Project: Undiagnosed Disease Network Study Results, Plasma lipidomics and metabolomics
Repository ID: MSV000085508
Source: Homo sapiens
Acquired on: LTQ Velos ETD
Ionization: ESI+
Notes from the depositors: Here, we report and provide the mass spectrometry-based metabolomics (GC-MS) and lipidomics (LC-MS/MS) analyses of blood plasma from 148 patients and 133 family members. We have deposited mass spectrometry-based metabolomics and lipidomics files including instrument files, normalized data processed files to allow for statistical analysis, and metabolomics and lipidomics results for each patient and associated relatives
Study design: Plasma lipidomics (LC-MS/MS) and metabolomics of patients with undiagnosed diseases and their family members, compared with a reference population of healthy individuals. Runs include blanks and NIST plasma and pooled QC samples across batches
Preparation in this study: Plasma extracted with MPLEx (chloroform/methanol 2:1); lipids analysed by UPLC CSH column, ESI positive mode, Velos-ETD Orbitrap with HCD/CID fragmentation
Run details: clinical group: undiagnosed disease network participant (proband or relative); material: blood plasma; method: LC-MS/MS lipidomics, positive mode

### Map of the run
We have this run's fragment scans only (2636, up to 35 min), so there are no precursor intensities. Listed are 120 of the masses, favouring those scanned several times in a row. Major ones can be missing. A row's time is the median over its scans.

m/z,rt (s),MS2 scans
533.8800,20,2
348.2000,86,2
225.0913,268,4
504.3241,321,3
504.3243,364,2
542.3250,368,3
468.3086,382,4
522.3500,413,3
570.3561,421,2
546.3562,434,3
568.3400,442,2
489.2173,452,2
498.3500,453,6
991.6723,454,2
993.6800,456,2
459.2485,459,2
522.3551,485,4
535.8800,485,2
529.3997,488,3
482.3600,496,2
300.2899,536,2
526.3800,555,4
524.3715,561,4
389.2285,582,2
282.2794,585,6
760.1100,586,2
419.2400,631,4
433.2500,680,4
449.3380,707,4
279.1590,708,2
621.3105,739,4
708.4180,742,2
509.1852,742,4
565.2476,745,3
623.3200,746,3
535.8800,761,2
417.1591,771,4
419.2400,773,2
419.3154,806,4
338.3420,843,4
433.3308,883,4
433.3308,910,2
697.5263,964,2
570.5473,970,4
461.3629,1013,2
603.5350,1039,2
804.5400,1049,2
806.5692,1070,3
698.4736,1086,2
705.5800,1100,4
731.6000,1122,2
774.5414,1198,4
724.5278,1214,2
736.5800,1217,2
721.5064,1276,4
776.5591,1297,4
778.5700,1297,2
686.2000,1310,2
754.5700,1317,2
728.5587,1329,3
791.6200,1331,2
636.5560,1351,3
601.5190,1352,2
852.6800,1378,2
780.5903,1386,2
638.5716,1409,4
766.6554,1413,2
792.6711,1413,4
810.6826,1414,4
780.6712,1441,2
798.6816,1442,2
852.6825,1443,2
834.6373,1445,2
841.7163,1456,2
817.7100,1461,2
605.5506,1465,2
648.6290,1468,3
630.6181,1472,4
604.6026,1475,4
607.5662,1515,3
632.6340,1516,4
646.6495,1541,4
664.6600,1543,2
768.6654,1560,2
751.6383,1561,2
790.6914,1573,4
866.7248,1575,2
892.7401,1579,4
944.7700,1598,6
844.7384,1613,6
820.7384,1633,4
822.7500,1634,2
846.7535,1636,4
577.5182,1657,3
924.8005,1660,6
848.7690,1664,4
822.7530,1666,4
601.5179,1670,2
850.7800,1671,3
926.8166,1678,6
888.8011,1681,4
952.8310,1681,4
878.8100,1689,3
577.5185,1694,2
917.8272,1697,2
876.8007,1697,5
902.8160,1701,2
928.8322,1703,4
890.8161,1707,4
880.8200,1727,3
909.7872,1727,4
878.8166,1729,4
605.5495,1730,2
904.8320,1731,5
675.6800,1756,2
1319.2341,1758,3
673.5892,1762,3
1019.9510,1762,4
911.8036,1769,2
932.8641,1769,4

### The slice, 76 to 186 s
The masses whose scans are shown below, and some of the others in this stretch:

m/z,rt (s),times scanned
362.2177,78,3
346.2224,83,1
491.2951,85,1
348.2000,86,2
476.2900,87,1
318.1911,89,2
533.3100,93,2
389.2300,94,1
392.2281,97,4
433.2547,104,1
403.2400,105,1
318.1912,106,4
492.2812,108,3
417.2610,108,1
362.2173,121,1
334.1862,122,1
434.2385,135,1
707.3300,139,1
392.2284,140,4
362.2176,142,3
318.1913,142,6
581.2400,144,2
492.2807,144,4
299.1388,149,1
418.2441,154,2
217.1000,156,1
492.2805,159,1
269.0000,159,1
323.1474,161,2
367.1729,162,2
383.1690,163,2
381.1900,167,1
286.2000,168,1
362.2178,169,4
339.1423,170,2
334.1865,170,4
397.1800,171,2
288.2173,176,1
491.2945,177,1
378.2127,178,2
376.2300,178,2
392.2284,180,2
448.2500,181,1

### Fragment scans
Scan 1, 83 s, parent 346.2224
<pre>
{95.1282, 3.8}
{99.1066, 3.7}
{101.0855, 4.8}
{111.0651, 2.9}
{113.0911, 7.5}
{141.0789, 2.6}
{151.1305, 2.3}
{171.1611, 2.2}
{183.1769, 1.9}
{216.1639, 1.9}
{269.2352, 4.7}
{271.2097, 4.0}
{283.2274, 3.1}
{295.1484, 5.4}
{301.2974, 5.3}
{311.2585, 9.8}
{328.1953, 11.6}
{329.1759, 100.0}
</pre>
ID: Composition C17H32NO6+; not identified further. This scan alone may not settle the call. Some main peaks are unassigned, so the spectrum may be mixed.

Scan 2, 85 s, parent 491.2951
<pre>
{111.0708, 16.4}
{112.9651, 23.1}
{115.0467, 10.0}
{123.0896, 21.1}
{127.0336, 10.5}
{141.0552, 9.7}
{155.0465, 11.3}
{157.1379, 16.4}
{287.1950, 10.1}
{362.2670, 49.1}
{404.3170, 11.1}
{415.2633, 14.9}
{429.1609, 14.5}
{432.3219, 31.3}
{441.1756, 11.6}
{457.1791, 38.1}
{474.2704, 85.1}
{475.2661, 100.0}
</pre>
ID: Neutral losses: NH3 to 474.2704. Small ions: 141.0552 C7H9O3+.

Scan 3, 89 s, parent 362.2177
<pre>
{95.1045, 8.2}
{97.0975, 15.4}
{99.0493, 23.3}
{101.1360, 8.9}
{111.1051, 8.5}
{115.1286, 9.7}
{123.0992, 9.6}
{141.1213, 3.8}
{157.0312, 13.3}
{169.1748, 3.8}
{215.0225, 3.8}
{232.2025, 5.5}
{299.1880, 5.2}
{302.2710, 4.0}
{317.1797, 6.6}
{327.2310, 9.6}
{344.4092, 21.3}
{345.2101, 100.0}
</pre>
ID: Composition C17H32NO7+; not identified further. This scan alone may not settle the call. Some main peaks are unassigned, so the spectrum may be mixed.

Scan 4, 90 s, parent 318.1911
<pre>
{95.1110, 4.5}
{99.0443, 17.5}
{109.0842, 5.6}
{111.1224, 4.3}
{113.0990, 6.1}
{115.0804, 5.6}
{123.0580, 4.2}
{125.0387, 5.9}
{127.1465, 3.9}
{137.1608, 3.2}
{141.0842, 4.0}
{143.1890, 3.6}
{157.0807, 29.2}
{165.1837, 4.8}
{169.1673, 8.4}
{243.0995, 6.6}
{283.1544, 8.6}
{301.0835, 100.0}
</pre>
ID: Composition C15H28NO6+; not identified further. This scan alone may not settle the call. Some main peaks are unassigned, so the spectrum may be mixed.

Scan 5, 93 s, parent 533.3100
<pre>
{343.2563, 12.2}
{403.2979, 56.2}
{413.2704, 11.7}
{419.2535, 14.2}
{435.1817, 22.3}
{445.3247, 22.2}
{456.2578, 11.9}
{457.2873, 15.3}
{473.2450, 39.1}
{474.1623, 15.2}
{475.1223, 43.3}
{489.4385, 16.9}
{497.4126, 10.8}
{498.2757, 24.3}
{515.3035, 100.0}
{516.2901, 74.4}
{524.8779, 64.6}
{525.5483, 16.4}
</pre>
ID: Best ion formula, uncertain: C30H45O8+. This scan alone may not settle the call.

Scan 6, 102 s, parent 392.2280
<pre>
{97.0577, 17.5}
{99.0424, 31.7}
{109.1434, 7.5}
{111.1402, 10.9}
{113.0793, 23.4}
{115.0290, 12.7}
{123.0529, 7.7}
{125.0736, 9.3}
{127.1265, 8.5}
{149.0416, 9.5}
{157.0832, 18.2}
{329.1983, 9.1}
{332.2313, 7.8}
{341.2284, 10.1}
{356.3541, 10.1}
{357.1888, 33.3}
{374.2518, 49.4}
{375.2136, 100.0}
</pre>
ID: Best ion formula, uncertain: C19H30N5O4+. This scan alone may not settle the call.

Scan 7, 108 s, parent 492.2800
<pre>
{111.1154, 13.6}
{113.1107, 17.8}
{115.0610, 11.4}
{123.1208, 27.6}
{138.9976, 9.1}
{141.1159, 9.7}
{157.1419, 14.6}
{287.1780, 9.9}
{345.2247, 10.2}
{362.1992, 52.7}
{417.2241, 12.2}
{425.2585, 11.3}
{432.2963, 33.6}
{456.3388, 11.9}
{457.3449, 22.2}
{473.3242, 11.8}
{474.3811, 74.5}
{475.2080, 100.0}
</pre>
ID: Composition C23H42NO10+; not identified further. This scan alone may not settle the call.

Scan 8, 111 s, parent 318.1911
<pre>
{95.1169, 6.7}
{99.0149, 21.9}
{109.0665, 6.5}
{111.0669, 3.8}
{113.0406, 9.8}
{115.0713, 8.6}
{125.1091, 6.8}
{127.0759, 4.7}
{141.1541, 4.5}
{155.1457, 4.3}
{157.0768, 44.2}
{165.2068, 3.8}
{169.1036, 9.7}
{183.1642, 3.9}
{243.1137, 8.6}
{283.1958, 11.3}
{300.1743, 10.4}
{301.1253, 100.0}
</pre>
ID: Composition C15H28NO6+; not identified further. This scan alone may not settle the call. Some main peaks are unassigned, so the spectrum may be mixed.

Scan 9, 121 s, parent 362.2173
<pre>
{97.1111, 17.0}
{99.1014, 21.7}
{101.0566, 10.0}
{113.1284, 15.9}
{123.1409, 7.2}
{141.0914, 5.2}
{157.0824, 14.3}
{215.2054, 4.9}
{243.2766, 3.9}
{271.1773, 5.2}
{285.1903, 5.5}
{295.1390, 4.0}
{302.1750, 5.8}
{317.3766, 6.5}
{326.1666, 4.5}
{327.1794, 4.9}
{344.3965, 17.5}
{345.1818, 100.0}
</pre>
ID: Composition C17H32NO7+; not identified further. This scan alone may not settle the call. Some main peaks are unassigned, so the spectrum may be mixed.

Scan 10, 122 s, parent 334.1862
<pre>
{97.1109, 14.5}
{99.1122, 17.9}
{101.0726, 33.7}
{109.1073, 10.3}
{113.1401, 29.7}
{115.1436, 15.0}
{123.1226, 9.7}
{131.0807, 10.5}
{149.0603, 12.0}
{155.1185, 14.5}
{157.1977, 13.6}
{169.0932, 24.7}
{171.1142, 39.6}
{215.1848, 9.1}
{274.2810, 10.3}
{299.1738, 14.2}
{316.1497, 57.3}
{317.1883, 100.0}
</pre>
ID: Best ion formula, uncertain: C15H28NO7+. This scan alone may not settle the call. Some main peaks are unassigned, so the spectrum may be mixed.

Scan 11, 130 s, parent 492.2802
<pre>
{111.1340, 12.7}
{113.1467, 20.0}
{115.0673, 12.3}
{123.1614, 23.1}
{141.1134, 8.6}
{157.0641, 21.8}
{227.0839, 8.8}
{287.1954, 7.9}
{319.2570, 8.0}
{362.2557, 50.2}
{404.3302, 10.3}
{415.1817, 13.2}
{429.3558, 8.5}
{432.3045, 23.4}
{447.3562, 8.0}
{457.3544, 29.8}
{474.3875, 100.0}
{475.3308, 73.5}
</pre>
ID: Composition C23H42NO10+; not identified further. This scan alone may not settle the call.

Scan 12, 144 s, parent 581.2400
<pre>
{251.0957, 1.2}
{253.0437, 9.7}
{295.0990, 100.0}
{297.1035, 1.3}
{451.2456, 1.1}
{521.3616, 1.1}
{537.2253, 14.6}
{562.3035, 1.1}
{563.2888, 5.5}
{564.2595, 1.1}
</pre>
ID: Best ion formula, uncertain: C33H33N4O6+. Likely class: Tetrapyrroles and derivatives. This scan alone may not settle the call.
Annotated peaks:
- 537.2253 C32H31N3O5+•

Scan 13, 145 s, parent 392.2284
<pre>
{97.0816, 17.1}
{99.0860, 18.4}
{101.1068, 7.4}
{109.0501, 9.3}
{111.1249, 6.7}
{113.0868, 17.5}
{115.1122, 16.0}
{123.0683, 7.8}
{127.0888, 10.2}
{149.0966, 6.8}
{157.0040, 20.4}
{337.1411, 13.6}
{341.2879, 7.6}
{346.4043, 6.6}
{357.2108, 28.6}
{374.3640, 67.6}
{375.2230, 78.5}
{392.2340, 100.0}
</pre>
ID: Small ions: 149.0966 C10H13O+, 115.1122 C7H15O+, 101.1068 C5H13N2+.

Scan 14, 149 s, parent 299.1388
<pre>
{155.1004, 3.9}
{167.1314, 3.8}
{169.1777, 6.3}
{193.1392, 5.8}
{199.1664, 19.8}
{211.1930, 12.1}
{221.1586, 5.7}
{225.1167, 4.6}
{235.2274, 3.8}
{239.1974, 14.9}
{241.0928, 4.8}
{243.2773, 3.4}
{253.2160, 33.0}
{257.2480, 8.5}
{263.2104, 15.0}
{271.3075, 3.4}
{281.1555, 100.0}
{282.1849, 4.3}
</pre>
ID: Best ion formula, uncertain: C17H19N2O3+. This scan alone may not settle the call.

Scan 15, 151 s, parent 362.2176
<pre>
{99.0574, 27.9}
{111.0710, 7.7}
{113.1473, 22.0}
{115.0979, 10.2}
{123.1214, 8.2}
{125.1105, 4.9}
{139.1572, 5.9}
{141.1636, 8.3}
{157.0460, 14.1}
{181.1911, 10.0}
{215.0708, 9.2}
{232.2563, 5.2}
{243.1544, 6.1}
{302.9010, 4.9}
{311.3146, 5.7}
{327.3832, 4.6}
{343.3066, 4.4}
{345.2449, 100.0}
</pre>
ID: Composition C17H32NO7+; not identified further. This scan alone may not settle the call. Some main peaks are unassigned, so the spectrum may be mixed.

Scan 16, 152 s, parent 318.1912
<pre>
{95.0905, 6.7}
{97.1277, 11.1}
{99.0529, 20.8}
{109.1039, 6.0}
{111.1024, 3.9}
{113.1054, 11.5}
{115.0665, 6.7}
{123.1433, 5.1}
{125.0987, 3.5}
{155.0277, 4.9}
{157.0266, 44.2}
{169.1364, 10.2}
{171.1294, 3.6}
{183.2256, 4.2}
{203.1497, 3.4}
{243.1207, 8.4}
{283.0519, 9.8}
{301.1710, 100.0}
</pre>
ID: Composition C15H28NO6+; not identified further. This scan alone may not settle the call. Some main peaks are unassigned, so the spectrum may be mixed.

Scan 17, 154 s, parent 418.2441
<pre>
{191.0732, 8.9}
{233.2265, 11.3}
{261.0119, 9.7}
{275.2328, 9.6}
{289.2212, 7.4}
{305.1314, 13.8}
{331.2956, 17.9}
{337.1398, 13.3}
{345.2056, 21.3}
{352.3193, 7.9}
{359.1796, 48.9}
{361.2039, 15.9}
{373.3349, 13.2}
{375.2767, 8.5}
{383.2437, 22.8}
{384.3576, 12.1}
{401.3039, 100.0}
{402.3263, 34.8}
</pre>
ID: Best ion formula, uncertain: C20H36NO8+. This scan alone may not settle the call. Some main peaks are unassigned, so the spectrum may be mixed.

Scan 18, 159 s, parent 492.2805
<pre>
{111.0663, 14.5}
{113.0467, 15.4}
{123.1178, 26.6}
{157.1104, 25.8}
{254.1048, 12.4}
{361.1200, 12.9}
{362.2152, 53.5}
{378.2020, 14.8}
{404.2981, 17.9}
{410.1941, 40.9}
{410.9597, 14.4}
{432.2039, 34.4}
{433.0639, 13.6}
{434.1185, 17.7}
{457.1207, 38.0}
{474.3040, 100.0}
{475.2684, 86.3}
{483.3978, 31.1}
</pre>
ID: Best ion formula, uncertain: C23H42NO10+. This scan alone may not settle the call.

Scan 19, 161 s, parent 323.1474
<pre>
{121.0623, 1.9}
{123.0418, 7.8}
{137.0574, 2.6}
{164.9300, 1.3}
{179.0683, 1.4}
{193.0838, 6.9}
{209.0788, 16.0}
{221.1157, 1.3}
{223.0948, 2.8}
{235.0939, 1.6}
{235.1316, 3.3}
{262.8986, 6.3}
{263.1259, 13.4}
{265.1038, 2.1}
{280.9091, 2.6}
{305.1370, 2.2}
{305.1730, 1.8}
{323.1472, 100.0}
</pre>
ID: Ion C15H24NaO6+, likely [M+Na]+ of C15H24O6; structure open.
Annotated peaks:
- 121.0623 C6H10NaO+
- 123.0418 C5H8NaO2+
- 137.0574 C6H10NaO2+
- 179.0683 C8H12NaO3+
- 193.0838 C9H14NaO3+
- 209.0788 C9H14NaO4+
- 221.1157 C11H18NaO3+
- 223.0948 C10H16NaO4+
- 235.0939 C11H16NaO4+ loss of C4H8O2
- 235.1316 C12H20NaO3+ loss of C3H4O3
- 263.1259 C13H20NaO4+ loss of C2H4O2
- 265.1038 C12H18NaO5+ loss of C3H6O
- 305.1370 C15H22NaO5+ loss of H2O
- 323.1472 C15H24NaO6+ (precursor)

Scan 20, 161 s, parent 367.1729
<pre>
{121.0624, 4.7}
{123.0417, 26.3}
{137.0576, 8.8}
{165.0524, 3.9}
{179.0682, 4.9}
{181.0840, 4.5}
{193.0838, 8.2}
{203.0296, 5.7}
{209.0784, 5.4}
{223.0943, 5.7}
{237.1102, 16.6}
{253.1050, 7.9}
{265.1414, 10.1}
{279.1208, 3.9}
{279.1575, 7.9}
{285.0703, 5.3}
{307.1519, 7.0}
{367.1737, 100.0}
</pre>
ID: Ion C17H28NaO7+, likely [M+Na]+ of C17H28O7; structure open.
Annotated peaks:
- 121.0624 C6H10NaO+
- 123.0417 C5H8NaO2+
- 137.0576 C6H10NaO2+
- 165.0524 C7H10NaO3+
- 179.0682 C8H12NaO3+
- 181.0840 C8H14NaO3+
- 193.0838 C9H14NaO3+
- 209.0784 C9H14NaO4+
- 223.0943 C10H16NaO4+
- 237.1102 C11H18NaO4+
- 253.1050 C11H18NaO5+
- 265.1414 C13H22NaO4+
- 279.1208 C13H20NaO5+ loss of C4H8O2
- 279.1575 C14H24NaO4+ loss of C3H4O3
- 307.1519 C15H24NaO5+ loss of C2H4O2
- 367.1737 C17H28NaO7+ (precursor)

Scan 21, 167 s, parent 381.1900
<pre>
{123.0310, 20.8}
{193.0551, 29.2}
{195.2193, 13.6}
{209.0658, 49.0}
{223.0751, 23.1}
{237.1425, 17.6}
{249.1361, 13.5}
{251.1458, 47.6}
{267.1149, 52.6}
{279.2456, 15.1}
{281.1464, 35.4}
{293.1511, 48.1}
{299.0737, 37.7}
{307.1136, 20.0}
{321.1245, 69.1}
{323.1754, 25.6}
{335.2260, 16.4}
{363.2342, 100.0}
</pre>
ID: Best ion formula, uncertain: C18H30NaO7+. This scan alone may not settle the call.

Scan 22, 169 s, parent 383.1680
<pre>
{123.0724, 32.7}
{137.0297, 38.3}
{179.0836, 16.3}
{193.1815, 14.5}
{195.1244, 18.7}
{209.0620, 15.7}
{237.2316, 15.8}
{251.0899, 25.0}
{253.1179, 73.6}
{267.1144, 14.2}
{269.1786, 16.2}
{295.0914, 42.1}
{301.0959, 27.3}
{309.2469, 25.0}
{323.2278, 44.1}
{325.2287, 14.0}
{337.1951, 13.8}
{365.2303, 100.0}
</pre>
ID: Best ion formula, uncertain: C17H28NaO8+. This scan alone may not settle the call.

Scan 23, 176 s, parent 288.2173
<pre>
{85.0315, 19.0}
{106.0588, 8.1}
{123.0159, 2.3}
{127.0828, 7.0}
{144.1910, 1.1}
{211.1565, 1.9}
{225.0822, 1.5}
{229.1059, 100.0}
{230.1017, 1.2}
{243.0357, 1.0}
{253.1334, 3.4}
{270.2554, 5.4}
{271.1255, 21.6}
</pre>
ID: Best ion formula, uncertain: C15H30NO4+. This scan alone may not settle the call.

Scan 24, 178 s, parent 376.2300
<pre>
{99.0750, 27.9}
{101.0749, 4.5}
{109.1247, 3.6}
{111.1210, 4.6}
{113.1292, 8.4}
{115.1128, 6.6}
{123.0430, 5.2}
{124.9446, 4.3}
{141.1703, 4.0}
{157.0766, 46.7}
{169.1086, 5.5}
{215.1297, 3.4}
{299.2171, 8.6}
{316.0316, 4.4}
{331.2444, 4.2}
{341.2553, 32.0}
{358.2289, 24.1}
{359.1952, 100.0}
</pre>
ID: Small ions: 169.1086 C7H13N4O+, 157.0766 C10H9N2+.

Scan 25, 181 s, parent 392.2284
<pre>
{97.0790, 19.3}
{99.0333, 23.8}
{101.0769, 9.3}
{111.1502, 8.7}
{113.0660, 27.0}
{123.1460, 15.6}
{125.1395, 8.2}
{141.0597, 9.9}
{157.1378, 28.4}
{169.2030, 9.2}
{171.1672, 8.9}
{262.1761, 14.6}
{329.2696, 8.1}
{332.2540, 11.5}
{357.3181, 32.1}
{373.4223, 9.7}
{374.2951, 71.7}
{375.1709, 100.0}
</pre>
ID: Best ion formula, uncertain: C19H30N5O4+. This scan alone may not settle the call. Some main peaks are unassigned, so the spectrum may be mixed.

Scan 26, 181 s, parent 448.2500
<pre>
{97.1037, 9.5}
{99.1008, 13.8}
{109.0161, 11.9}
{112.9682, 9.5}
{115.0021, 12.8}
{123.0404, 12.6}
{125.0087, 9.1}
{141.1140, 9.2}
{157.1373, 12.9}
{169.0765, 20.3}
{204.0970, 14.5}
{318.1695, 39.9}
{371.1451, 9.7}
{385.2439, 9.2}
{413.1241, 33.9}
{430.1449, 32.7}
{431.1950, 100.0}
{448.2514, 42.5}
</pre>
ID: Small ions: 115.0021 C4H3O4+.

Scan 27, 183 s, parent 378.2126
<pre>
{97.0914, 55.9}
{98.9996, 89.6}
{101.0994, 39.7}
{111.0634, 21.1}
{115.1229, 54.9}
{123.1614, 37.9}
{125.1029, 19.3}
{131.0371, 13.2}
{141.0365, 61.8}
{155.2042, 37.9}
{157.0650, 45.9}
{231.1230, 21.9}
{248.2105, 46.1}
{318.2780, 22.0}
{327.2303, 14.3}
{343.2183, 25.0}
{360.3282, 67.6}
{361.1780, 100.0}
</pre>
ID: Small ions: 115.1229 C6H15N2+.

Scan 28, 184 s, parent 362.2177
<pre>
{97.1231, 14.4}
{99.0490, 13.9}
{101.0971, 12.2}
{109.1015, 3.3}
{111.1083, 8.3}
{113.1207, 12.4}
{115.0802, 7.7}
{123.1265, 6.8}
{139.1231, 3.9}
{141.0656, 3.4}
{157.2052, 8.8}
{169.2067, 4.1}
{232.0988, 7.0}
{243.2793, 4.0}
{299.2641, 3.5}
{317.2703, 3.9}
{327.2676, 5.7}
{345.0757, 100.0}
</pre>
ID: Best ion formula, uncertain: C17H32NO7+. This scan alone may not settle the call. Some main peaks are unassigned, so the spectrum may be mixed.

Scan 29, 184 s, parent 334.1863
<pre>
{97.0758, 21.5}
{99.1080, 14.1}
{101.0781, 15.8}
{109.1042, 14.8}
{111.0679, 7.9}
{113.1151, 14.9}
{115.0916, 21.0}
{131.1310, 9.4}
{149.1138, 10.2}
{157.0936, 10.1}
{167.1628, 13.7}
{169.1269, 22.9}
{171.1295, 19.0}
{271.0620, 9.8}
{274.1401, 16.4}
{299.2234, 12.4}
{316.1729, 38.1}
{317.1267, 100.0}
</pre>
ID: Composition C15H28NO7+; not identified further. This scan alone may not settle the call. Some main peaks are unassigned, so the spectrum may be mixed.

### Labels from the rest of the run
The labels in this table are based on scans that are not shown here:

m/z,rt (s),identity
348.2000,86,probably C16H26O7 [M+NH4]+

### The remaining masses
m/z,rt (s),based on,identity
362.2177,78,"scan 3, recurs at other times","probably C17H32NO7+ (the spectrum may be mixed) (perhaps background, or a peak's tail)"
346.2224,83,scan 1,probably C17H32NO6+ (the spectrum may be mixed)
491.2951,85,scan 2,no label
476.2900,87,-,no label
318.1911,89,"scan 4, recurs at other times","probably C15H28NO6+ (the spectrum may be mixed) (perhaps background, or a peak's tail)"
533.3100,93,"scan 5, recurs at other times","tentatively C30H45O8+ (perhaps background, or a peak's tail)"
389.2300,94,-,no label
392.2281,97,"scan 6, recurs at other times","tentatively C19H30N5O4+ (perhaps background, or a peak's tail)"
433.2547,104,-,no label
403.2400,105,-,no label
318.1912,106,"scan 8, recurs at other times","probably C15H28NO6+ (the spectrum may be mixed) (perhaps background, or a peak's tail)"
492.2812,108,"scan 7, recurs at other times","probably C23H42NO10+ (perhaps background, or a peak's tail)"
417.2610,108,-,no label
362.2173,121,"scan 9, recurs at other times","probably C17H32NO7+ (the spectrum may be mixed) (perhaps background, or a peak's tail)"
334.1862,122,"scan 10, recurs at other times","tentatively C15H28NO7+ (the spectrum may be mixed) (perhaps background, or a peak's tail)"
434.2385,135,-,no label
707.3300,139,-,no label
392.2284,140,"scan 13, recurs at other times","no label (perhaps background, or a peak's tail)"
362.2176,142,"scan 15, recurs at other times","probably C17H32NO7+ (the spectrum may be mixed) (perhaps background, or a peak's tail)"
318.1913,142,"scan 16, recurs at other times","probably C15H28NO6+ (the spectrum may be mixed) (perhaps background, or a peak's tail)"
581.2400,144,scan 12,tentatively C33H33N4O6+
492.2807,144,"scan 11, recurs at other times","probably C23H42NO10+ (perhaps background, or a peak's tail)"
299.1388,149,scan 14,tentatively C17H19N2O3+
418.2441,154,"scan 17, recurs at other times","tentatively C20H36NO8+ (the spectrum may be mixed) (perhaps background, or a peak's tail)"
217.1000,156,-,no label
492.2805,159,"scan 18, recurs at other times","tentatively C23H42NO10+ (perhaps background, or a peak's tail)"
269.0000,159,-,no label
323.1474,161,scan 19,probably C15H24O6 [M+Na]+
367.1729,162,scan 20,probably C17H28O7 [M+Na]+
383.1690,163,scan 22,tentatively C17H28NaO8+
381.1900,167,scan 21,tentatively C18H30NaO7+
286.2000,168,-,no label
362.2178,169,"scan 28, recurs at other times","tentatively C17H32NO7+ (the spectrum may be mixed) (perhaps background, or a peak's tail)"
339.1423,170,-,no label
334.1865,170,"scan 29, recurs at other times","probably C15H28NO7+ (the spectrum may be mixed) (perhaps background, or a peak's tail)"
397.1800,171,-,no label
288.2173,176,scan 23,tentatively C15H30NO4+
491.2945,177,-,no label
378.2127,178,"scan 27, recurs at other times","no label (perhaps background, or a peak's tail)"
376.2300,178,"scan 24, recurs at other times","no label (perhaps background, or a peak's tail)"
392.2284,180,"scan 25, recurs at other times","tentatively C19H30N5O4+ (the spectrum may be mixed) (perhaps background, or a peak's tail)"
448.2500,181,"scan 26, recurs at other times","no label (perhaps background, or a peak's tail)"